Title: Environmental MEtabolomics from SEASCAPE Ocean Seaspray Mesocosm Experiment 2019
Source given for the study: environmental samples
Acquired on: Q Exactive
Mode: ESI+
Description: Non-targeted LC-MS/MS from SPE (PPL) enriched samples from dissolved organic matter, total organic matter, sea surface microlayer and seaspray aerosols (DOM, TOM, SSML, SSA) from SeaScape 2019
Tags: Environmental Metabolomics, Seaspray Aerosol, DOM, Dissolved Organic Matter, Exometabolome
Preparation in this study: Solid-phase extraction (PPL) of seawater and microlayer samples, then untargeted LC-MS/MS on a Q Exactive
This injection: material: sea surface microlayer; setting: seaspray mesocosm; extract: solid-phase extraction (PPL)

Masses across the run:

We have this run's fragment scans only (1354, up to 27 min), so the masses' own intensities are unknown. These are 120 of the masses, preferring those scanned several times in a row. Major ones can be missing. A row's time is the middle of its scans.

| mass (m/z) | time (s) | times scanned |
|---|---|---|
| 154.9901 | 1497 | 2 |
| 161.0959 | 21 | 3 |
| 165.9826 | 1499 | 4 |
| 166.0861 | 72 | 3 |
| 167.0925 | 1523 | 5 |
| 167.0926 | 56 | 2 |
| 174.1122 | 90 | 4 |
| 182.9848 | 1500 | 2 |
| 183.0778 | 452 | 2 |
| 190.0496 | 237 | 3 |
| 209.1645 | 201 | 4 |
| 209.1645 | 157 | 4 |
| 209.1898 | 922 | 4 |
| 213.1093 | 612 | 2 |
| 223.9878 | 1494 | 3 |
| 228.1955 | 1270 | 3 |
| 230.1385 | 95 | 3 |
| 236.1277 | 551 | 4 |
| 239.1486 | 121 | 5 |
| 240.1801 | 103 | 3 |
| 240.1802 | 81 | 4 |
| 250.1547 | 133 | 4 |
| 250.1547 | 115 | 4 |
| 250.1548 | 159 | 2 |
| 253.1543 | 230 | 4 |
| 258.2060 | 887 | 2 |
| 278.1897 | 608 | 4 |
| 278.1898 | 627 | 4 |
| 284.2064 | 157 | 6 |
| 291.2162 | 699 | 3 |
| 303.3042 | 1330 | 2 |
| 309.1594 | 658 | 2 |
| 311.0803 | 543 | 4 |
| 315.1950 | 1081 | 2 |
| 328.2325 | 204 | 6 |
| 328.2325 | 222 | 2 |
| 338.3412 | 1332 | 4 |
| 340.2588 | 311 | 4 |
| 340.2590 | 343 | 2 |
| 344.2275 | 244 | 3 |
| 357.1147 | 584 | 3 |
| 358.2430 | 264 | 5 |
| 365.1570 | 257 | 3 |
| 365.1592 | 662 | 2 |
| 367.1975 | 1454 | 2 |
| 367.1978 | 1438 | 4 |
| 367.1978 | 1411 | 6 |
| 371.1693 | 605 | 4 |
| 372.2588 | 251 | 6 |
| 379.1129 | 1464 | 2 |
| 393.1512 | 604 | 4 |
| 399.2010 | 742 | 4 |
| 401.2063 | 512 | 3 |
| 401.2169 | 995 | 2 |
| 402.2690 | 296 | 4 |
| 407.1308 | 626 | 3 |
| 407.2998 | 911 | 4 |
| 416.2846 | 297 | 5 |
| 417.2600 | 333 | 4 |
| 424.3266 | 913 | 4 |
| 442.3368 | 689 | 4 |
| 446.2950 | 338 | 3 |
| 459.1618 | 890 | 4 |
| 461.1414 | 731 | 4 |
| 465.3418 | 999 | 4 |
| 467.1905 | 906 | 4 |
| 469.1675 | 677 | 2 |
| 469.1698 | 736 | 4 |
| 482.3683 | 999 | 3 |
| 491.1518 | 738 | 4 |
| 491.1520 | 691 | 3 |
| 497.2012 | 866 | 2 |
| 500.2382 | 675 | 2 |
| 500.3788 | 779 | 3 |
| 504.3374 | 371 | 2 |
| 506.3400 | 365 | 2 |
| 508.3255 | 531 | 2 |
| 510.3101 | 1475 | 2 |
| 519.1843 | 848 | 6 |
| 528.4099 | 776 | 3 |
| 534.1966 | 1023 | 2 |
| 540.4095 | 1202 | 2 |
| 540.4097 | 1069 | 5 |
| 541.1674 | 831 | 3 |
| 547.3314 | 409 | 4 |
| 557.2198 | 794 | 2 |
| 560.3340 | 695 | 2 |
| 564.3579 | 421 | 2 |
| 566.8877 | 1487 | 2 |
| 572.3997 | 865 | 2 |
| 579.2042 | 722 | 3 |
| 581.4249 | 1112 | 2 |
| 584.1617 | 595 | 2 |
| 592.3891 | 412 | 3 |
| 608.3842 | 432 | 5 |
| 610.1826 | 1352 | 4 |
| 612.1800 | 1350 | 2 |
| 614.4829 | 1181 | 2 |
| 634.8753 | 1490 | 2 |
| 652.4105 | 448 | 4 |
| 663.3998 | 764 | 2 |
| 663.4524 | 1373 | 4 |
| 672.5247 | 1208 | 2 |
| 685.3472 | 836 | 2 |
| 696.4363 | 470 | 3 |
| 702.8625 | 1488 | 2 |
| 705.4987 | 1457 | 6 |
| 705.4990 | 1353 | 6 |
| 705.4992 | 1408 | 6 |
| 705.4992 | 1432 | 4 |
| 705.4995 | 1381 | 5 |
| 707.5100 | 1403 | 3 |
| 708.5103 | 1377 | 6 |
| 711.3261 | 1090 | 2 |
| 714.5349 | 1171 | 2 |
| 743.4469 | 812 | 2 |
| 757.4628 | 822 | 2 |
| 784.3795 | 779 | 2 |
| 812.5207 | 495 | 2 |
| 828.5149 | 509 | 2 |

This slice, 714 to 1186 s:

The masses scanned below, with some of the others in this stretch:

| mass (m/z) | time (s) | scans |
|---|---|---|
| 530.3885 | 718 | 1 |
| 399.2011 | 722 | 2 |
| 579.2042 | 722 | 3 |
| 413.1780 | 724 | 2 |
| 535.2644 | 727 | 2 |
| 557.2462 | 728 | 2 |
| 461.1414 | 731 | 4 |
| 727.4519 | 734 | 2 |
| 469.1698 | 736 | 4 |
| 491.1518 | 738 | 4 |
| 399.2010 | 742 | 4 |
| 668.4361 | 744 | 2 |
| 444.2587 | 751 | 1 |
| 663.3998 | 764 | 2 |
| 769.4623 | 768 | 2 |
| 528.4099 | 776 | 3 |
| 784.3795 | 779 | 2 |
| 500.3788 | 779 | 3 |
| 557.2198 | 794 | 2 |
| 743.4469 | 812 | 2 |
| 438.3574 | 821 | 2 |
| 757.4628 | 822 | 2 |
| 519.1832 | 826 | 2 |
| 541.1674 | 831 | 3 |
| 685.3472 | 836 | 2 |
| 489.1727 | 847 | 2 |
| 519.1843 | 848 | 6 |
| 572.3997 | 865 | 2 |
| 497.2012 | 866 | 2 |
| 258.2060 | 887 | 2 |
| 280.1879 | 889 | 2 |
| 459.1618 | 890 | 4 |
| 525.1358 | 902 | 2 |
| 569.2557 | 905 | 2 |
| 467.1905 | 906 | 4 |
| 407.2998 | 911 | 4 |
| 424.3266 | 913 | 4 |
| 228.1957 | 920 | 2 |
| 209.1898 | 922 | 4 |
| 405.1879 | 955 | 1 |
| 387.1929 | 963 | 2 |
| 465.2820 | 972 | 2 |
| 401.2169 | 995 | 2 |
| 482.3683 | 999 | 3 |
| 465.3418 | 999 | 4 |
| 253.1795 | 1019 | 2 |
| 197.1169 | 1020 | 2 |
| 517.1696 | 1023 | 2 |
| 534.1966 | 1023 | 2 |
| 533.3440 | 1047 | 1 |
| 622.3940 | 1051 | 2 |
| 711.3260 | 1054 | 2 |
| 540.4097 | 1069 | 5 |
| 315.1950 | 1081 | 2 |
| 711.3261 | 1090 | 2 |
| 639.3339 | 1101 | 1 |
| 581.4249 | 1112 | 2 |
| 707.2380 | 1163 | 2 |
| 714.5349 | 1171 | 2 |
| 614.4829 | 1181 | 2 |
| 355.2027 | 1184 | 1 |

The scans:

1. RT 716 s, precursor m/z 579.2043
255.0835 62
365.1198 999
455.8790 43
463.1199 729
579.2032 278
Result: C26H36NaO13+; most likely C26H36O13 as [M+Na]+. No structure assigned. This scan alone may not settle the call.
Peak assignments: 579.2032 precursor; 463.1199 C20H24NaO11+; 365.1198 C16H22NaO8+; 255.0835 C10H16NaO6+

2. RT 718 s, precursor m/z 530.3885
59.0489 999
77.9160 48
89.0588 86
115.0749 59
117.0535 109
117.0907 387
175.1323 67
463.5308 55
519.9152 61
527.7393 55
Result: C25H56NO10+; most likely C25H52O10 as [M+NH4]+. No structure assigned.
Peak assignments: 175.1323 C9H19O3+; 117.0907 C6H13O2+; 117.0535 C5H9O3+; 115.0749 C6H11O2+; 89.0588 C4H9O2+; 59.0489 C3H7O+

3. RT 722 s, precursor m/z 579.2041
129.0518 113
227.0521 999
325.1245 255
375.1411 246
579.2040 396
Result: C26H36NaO13+; most likely C26H36O13 as [M+Na]+. No structure assigned.
Peak assignments: 579.2040 precursor; 375.1411 C18H24NaO7+; 325.1245 C14H22NaO7+; 227.0521 C8H12NaO6+; 129.0518 C4H10NaO3+

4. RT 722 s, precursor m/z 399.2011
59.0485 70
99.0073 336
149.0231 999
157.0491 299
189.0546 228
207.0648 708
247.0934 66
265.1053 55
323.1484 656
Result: C20H31O8+; most likely C20H30O8 as [M+H]+. No structure assigned. Class: Benzene and substituted derivatives.
Peak assignments: 323.1484 C17H23O6+ loss of C3H8O2; 207.0648 C11H11O4+; 189.0546 C11H9O3+; 157.0491 C7H9O4+; 149.0231 C8H5O3+; 99.0073 C4H3O3+; 59.0485 C3H7O+
Chance of each structure for C20H30O8 [M+H]+: bis[2-(2-hydroxypropoxy)propyl] benzene-1,4-dicarboxylate, CC(O)COC(C)COC(=O)c1ccc(C(=O)OCC(C)OCC(C)O)cc1, p=0.31; CC(O)COCC(C)OC(=O)c1ccc(C(=O)OC(C)COCC(C)O)cc1, p=0.12; bis[3-(3-hydroxypropoxy)propyl] benzene-1,4-dicarboxylate, O=C(OCCCOCCCO)c1ccc(C(=O)OCCCOCCCO)cc1, p=0.04; not listed, p=0.53

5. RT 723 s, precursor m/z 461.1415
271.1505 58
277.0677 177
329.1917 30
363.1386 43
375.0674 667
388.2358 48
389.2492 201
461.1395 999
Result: C21H26NaO10+; most likely C21H26O10 as [M+Na]+. No structure assigned. This scan alone may not settle the call.
Peak assignments: 461.1395 precursor; 375.0674 C16H16NaO9+ loss of C5H10O; 277.0677 C12H14NaO6+

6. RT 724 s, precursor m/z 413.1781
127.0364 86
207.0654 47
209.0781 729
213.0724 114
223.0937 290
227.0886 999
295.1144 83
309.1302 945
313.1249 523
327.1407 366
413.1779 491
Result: C18H30NaO9+; most likely C18H30O9 as [M+Na]+. No structure assigned.
Peak assignments: 413.1779 precursor; 327.1407 C14H24NaO7+ loss of C4H6O2; 313.1249 C13H22NaO7+; 309.1302 C14H22NaO6+; 295.1144 C13H20NaO6+; 227.0886 C9H16NaO5+; 223.0937 C10H16NaO4+; 213.0724 C8H14NaO5+; 209.0781 C9H14NaO4+; 207.0654 C11H11O4+; 127.0364 C4H8NaO3+

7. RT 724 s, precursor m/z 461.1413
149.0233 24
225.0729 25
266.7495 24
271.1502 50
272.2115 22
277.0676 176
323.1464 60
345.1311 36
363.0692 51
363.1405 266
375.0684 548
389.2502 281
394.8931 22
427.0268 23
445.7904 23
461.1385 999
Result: C21H26NaO10+; most likely C21H26O10 as [M+Na]+. No structure assigned. This scan alone may not settle the call.
Peak assignments: 461.1385 precursor; 375.0684 C16H16NaO9+ loss of C5H10O; 363.1405 C17H24NaO7+ loss of C4H2O3; 363.0692 C17H15O9+; 277.0676 C12H14NaO6+; 225.0729 C9H14NaO5+; 149.0233 C8H5O3+

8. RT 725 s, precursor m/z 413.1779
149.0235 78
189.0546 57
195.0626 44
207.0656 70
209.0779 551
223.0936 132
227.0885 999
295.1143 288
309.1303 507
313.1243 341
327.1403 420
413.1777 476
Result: C18H30NaO9+; most likely C18H30O9 as [M+Na]+. No structure assigned.
Peak assignments: 413.1777 precursor; 327.1403 C14H24NaO7+ loss of C4H6O2; 313.1243 C13H22NaO7+; 309.1303 C14H22NaO6+; 295.1143 C13H20NaO6+; 227.0885 C9H16NaO5+; 223.0936 C10H16NaO4+; 209.0779 C9H14NaO4+; 207.0656 C11H11O4+; 195.0626 C8H12NaO4+; 189.0546 C11H9O3+; 149.0235 C8H5O3+

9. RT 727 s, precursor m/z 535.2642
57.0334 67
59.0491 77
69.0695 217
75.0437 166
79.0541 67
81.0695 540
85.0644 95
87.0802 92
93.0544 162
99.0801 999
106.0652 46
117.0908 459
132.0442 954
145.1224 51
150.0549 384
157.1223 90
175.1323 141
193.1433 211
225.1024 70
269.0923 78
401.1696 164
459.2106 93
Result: C27H39N2O9+; most likely C27H38N2O9 as [M+H]+. No structure assigned.
Peak assignments: 459.2106 C24H31N2O7+ loss of C3H8O2; 401.1696 C21H25N2O6+; 269.0923 C15H13N2O3+; 225.1024 C14H13N2O+; 193.1433 C9H21O4+; 175.1323 C9H19O3+; 157.1223 C9H17O2+; 150.0549 C8H8NO2+; 145.1224 C8H17O2+; 132.0442 C8H6NO+; 117.0908 C6H13O2+; 106.0652 C7H8N+; 99.0801 C6H11O+; 93.0544 C3H9O3+; 87.0802 C5H11O+; 85.0644 C5H9O+; 81.0695 C6H9+; 79.0541 C6H7+; 75.0437 C3H7O2+; 69.0695 C5H9+; 59.0491 C3H7O+; 57.0334 C3H5O+

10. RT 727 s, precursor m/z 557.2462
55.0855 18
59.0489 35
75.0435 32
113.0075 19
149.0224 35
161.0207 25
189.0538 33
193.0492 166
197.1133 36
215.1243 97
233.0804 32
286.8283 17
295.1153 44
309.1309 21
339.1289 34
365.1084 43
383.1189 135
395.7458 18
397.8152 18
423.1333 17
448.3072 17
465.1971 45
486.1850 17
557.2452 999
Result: Appears at about the same time as scan 9, and the two masses fit one molecule, C27H38N2O9, as [M+H]+ there and [M+Na]+ here. The ion is then C27H38N2NaO9+.
Peak assignments: 557.2452 precursor; 465.1971 C24H30N2NaO6+ loss of C3H8O3; 339.1289 C14H22NNaO7+•; 309.1309 C14H22NaO6+; 295.1153 C13H20NaO6+; 233.0804 C13H13O4+; 215.1243 C9H20NaO4+; 193.0492 C10H9O4+; 189.0538 C11H9O3+; 161.0207 C7H6NaO3+; 149.0224 C8H5O3+; 75.0435 C3H7O2+; 59.0489 C3H7O+

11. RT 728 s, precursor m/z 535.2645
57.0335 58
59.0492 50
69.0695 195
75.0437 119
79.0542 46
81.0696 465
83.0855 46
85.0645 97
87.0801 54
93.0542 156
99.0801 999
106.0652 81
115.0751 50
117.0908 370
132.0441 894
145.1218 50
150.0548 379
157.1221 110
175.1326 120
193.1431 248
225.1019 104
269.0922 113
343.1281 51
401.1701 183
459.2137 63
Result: C27H39N2O9+; most likely C27H38N2O9 as [M+H]+. No structure assigned.
Peak assignments: 401.1701 C21H25N2O6+; 343.1281 C18H19N2O5+; 269.0922 C15H13N2O3+; 225.1019 C14H13N2O+; 193.1431 C9H21O4+; 175.1326 C9H19O3+; 157.1221 C9H17O2+; 150.0548 C8H8NO2+; 145.1218 C8H17O2+; 132.0441 C8H6NO+; 117.0908 C6H13O2+; 115.0751 C6H11O2+; 106.0652 C7H8N+; 99.0801 C6H11O+; 93.0542 C3H9O3+; 87.0801 C5H11O+; 85.0645 C5H9O+; 83.0855 C6H11+; 81.0696 C6H9+; 79.0542 C6H7+; 75.0437 C3H7O2+; 69.0695 C5H9+; 59.0492 C3H7O+; 57.0335 C3H5O+

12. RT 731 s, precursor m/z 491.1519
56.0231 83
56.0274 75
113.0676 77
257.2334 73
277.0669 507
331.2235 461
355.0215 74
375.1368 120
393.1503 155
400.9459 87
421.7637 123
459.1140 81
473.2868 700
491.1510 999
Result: Best ion formula, uncertain: C22H28NaO11+. This scan alone may not settle the call.

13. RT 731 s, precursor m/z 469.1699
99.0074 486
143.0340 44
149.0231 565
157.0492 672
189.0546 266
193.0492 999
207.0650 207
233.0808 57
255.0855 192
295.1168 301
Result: C22H29O11+; most likely C22H28O11 as [M+H]+. No structure assigned.
Peak assignments: 295.1168 C15H19O6+; 255.0855 C12H15O6+; 233.0808 C13H13O4+; 207.0650 C11H11O4+; 193.0492 C10H9O4+; 189.0546 C11H9O3+; 157.0492 C7H9O4+; 149.0231 C8H5O3+; 143.0340 C6H7O4+; 99.0074 C4H3O3+

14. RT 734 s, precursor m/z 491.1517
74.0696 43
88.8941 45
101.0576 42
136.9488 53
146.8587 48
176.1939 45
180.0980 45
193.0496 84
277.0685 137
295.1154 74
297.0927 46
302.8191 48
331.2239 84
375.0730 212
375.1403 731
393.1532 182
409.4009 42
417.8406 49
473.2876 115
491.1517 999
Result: Elutes with scan 13, and together they fit one molecule, C22H28O11, as [M+H]+ there and [M+Na]+ here. That would make the ion C22H28NaO11+.
Peak assignments: 491.1517 precursor; 393.1532 C20H25O8+ loss of C2H3NaO3; 375.1403 C18H24NaO7+; 297.0927 C12H18NaO7+; 295.1154 C13H20NaO6+; 277.0685 C12H14NaO6+; 193.0496 C10H9O4+

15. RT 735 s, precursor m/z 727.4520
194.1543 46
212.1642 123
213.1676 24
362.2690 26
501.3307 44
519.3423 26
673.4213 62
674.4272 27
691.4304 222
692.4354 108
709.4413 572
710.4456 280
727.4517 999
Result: C41H63N2O9+; most likely C41H62N2O9 as [M+H]+. No structure assigned.
Peak assignments: 727.4517 precursor; 709.4413 C41H61N2O8+ loss of H2O; 691.4304 C41H59N2O7+ loss of 2 H2O; 673.4213 C41H57N2O6+ loss of 3 H2O; 519.3423 C29H47N2O6+; 501.3307 C29H45N2O5+; 362.2690 C22H36NO3+; 212.1642 C12H22NO2+; 194.1543 C12H20NO+

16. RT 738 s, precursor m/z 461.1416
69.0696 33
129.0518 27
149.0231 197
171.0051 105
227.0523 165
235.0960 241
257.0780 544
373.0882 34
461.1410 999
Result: C21H26NaO10+; most likely C21H26O10 as [M+Na]+. No structure assigned.
Peak assignments: 461.1410 precursor; 373.0882 C17H18NaO8+ loss of C4H8O2; 257.0780 C13H14NaO4+; 235.0960 C13H15O4+; 227.0523 C8H12NaO6+; 149.0231 C8H5O3+; 129.0518 C4H10NaO3+; 69.0696 C5H9+

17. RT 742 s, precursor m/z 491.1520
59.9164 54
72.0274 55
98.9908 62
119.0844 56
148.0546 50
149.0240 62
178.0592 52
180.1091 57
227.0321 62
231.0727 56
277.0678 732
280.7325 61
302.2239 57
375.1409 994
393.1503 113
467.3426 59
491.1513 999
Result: Elutes with scan 13, and together they fit one molecule, C22H28O11, as [M+H]+ there and [M+Na]+ here. That would make the ion C22H28NaO11+.
Peak assignments: 491.1513 precursor; 393.1503 C18H26NaO8+ loss of C4H2O3; 375.1409 C18H24NaO7+; 277.0678 C12H14NaO6+; 119.0844 C9H11+

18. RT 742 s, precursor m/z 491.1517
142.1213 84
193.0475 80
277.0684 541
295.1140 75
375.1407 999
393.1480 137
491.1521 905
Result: Appears at about the same time as scan 13, and together they fit one molecule, C22H28O11, as [M+H]+ there and [M+Na]+ here. So this ion is probably C22H28NaO11+.
Peak assignments: 491.1521 precursor; 375.1407 C18H24NaO7+; 295.1140 C13H20NaO6+; 277.0684 C12H14NaO6+; 193.0475 C8H10NaO4+

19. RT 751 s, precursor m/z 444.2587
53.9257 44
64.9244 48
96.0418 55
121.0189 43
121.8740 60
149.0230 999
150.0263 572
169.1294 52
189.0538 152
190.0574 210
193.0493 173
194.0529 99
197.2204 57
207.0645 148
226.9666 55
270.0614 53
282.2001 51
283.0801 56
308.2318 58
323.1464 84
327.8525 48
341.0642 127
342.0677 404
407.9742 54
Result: C22H38NO8+; most likely C22H34O8 as [M+NH4]+. No structure assigned. Class: Benzene and substituted derivatives.
Peak assignments: 207.0645 C11H11O4+; 193.0493 C10H9O4+; 189.0538 C11H9O3+; 149.0230 C8H5O3+

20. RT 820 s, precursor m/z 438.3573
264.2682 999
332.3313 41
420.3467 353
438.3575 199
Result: Ion formula C26H48NO4+; adduct and structure open.
Peak assignments: 438.3575 precursor; 420.3467 C26H46NO3+ loss of H2O; 332.3313 C23H42N+; 264.2682 C18H34N+

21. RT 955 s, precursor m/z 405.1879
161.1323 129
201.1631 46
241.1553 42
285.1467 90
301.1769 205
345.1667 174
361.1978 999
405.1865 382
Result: C20H30NaO7+; most likely C20H30O7 as [M+Na]+. No structure assigned.
Peak assignments: 405.1865 precursor; 361.1978 C19H30NaO5+ loss of CO2; 345.1667 C18H26NaO5+ loss of C2H4O2; 301.1769 C17H26NaO3+; 241.1553 C15H22NaO+; 201.1631 C15H21+; 161.1323 C12H17+

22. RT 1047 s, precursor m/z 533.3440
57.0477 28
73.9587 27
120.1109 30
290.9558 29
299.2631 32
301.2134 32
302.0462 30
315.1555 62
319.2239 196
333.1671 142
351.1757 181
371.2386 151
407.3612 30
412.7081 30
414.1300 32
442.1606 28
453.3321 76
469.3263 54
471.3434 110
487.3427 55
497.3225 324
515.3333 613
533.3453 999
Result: C29H50NaO7+; most likely C29H50O7 as [M+Na]+. No structure assigned.
Peak assignments: 533.3453 precursor; 515.3333 C29H48NaO6+ loss of H2O; 471.3434 C28H48NaO4+ loss of CH2O3; 469.3263 C28H46NaO4+ loss of CH2O2 + H2O; 453.3321 C28H46NaO3+ loss of CH4O4; 371.2386 C18H36NaO6+; 351.1757 C17H28NaO6+; 333.1671 C17H26NaO5+; 319.2239 C18H32NaO3+; 315.1555 C17H24NaO4+; 301.2134 C18H30NaO2+
Chance of each structure for C29H50O7 [M+Na]+: CCC(C)CC(C=C(C)C(O)C(C)C=CC(O)C(C)C=CC(O)C(C)C=CC(O)C(C)C(=O)O)CO, p=0.08; CC(C)=CC=CC(C)CC=CC(C)C1CCCC(O)C(O)C(O)CC(C)C(O)CC(O)CCC(=O)O1, p=0.05; not listed, p=0.87

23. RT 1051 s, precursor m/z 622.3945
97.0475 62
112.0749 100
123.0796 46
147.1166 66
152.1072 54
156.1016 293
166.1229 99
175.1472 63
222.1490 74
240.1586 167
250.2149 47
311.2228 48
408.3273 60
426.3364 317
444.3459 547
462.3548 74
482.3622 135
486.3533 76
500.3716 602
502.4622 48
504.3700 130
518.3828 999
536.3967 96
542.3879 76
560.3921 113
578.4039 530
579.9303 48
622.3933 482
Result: Ion formula C34H56NO9+; adduct and structure open.
Peak assignments: 622.3933 precursor; 578.4039 C33H56NO7+ loss of CO2; 560.3921 C33H54NO6+ loss of CH2O3; 518.3828 C31H52NO5+; 500.3716 C31H50NO4+; 482.3622 C31H48NO3+; 444.3459 C28H46NO3+; 426.3364 C28H44NO2+; 250.2149 C16H28NO+; 240.1586 C13H22NO3+; 222.1490 C13H20NO2+; 175.1472 C13H19+; 166.1229 C10H16NO+; 156.1016 C8H14NO2+; 152.1072 C9H14NO+; 147.1166 C11H15+; 123.0796 C8H11O+; 112.0749 C6H10NO+

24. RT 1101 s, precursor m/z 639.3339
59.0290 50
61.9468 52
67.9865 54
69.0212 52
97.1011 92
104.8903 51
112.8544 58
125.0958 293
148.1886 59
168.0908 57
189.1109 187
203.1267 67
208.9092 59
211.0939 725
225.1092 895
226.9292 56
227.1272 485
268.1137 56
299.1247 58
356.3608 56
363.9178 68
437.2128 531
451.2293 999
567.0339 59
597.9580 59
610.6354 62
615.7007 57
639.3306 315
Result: C31H52NaO12+; most likely C31H52O12 as [M+Na]+. No structure assigned. Class: Glycerolipids.
Peak assignments: 639.3306 precursor; 451.2293 C22H36NaO8+; 437.2128 C21H34NaO8+; 299.1247 C16H20NaO4+; 227.1272 C12H19O4+; 225.1092 C10H18NaO4+; 211.0939 C9H16NaO4+; 203.1267 C10H19O4+; 189.1109 C9H17O4+; 125.0958 C8H13O+; 97.1011 C7H13+

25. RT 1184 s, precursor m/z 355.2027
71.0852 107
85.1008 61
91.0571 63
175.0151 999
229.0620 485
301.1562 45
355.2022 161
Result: C19H32O4P+; most likely C19H31O4P as [M+H]+. No structure assigned. Class: Organic phosphoric acids and derivatives.
Peak assignments: 355.2022 precursor; 301.1562 C15H26O4P+ loss of C4H6; 229.0620 C10H14O4P+; 175.0151 C6H8O4P+; 85.1008 C6H13+; 71.0852 C5H11+

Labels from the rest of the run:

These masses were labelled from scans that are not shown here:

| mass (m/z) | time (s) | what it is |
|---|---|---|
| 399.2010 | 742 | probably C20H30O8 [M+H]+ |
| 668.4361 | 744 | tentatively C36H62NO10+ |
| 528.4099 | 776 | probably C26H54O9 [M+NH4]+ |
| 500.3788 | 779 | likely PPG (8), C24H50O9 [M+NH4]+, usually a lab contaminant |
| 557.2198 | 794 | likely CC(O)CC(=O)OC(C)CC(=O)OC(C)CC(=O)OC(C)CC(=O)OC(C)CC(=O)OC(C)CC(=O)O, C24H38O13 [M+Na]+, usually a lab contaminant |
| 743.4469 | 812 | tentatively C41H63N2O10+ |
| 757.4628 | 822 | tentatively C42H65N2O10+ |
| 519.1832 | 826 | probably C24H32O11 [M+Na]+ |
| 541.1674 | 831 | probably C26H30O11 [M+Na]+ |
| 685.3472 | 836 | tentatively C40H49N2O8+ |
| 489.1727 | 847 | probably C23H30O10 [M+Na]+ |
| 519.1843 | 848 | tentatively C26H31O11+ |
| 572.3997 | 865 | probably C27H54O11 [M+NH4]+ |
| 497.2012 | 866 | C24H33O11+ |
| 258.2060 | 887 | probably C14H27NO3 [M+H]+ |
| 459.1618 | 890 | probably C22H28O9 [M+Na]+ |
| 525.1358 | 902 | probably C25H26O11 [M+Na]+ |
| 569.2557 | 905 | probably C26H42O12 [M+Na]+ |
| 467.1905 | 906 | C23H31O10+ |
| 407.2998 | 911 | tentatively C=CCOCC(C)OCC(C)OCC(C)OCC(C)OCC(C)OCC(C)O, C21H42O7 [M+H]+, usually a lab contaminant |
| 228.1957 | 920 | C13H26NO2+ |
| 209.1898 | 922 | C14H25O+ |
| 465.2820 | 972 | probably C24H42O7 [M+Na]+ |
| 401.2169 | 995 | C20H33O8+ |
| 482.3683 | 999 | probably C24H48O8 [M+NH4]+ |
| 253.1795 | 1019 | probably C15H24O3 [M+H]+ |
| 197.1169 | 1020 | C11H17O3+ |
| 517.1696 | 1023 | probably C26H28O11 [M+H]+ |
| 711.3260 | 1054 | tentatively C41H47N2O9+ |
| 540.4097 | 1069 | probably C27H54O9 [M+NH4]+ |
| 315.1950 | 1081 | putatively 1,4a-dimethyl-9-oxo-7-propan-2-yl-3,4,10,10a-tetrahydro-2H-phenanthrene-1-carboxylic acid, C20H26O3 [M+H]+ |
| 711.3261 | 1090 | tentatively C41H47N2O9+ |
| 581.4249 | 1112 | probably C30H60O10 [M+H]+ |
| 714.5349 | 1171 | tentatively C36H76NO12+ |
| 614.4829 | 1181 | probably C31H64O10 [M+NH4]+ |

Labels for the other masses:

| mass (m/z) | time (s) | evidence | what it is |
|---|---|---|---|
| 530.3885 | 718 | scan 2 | probably C25H52O10 [M+NH4]+ |
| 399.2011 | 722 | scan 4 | probably C20H30O8 [M+H]+ |
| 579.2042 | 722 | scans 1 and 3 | probably C26H36O13 [M+Na]+ |
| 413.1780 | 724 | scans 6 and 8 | probably C18H30O9 [M+Na]+ |
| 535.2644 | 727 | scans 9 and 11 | probably C27H38N2O9 [M+H]+ |
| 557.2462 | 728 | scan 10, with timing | probably [M+Na]+ of the molecule that gives 535.2644 (C27H38N2O9) |
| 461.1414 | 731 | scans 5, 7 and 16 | probably C21H26O10 [M+Na]+ |
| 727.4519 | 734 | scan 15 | probably C41H62N2O9 [M+H]+ |
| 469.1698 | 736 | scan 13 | probably C22H28O11 [M+H]+ |
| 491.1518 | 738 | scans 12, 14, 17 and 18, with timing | probably [M+Na]+ of the molecule that gives 469.1698 (C22H28O11) |
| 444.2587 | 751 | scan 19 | probably C22H34O8 [M+NH4]+ |
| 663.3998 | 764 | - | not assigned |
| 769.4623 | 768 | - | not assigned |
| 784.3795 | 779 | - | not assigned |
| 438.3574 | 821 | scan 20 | C26H48NO4+ |
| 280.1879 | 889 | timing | probably [M+Na]+ of the molecule that gives 258.2060 (C14H27NO3) |
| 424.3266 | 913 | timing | probably [M+NH4]+ of the molecule that gives 407.2998 (tentatively C=CCOCC(C)OCC(C)OCC(C)OCC(C)OCC(C)OCC(C)O), usually a lab contaminant |
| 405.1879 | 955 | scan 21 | probably C20H30O7 [M+Na]+ |
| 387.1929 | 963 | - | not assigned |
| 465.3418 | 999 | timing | probably [M+H]+ of the molecule that gives 482.3683 (C24H48O8) |
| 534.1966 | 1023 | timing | probably [M+NH4]+ of the molecule that gives 517.1696 (C26H28O11) |
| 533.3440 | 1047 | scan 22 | probably C29H50O7 [M+Na]+ |
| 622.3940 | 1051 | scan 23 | C34H56NO9+ |
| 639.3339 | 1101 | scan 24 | probably C31H52O12 [M+Na]+ |
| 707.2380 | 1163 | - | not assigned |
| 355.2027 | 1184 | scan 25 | probably C19H31O4P [M+H]+ |

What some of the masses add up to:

- At 727 s, 2 masses probably come from one molecule, C27H38N2O9: 535.2644 [M+H]+ and 557.2462 [M+Na]+.
- At 736 s, 2 masses probably come from one molecule, C22H28O11: 469.1698 [M+H]+ and 491.1518 [M+Na]+.
- At 887 s, 2 masses probably come from one molecule, C14H27NO3: 258.2060 [M+H]+ and 280.1879 [M+Na]+.
- At 911 s, 2 masses probably come from one molecule, tentatively C=CCOCC(C)OCC(C)OCC(C)OCC(C)OCC(C)OCC(C)O (C21H42O7), usually a lab contaminant: 407.2998 [M+H]+ and 424.3266 [M+NH4]+.
- At 999 s, 2 masses probably come from one molecule, C24H48O8: 482.3683 [M+NH4]+ and 465.3418 [M+H]+.
- At 1023 s, 2 masses probably come from one molecule, C26H28O11: 517.1696 [M+H]+ and 534.1966 [M+NH4]+.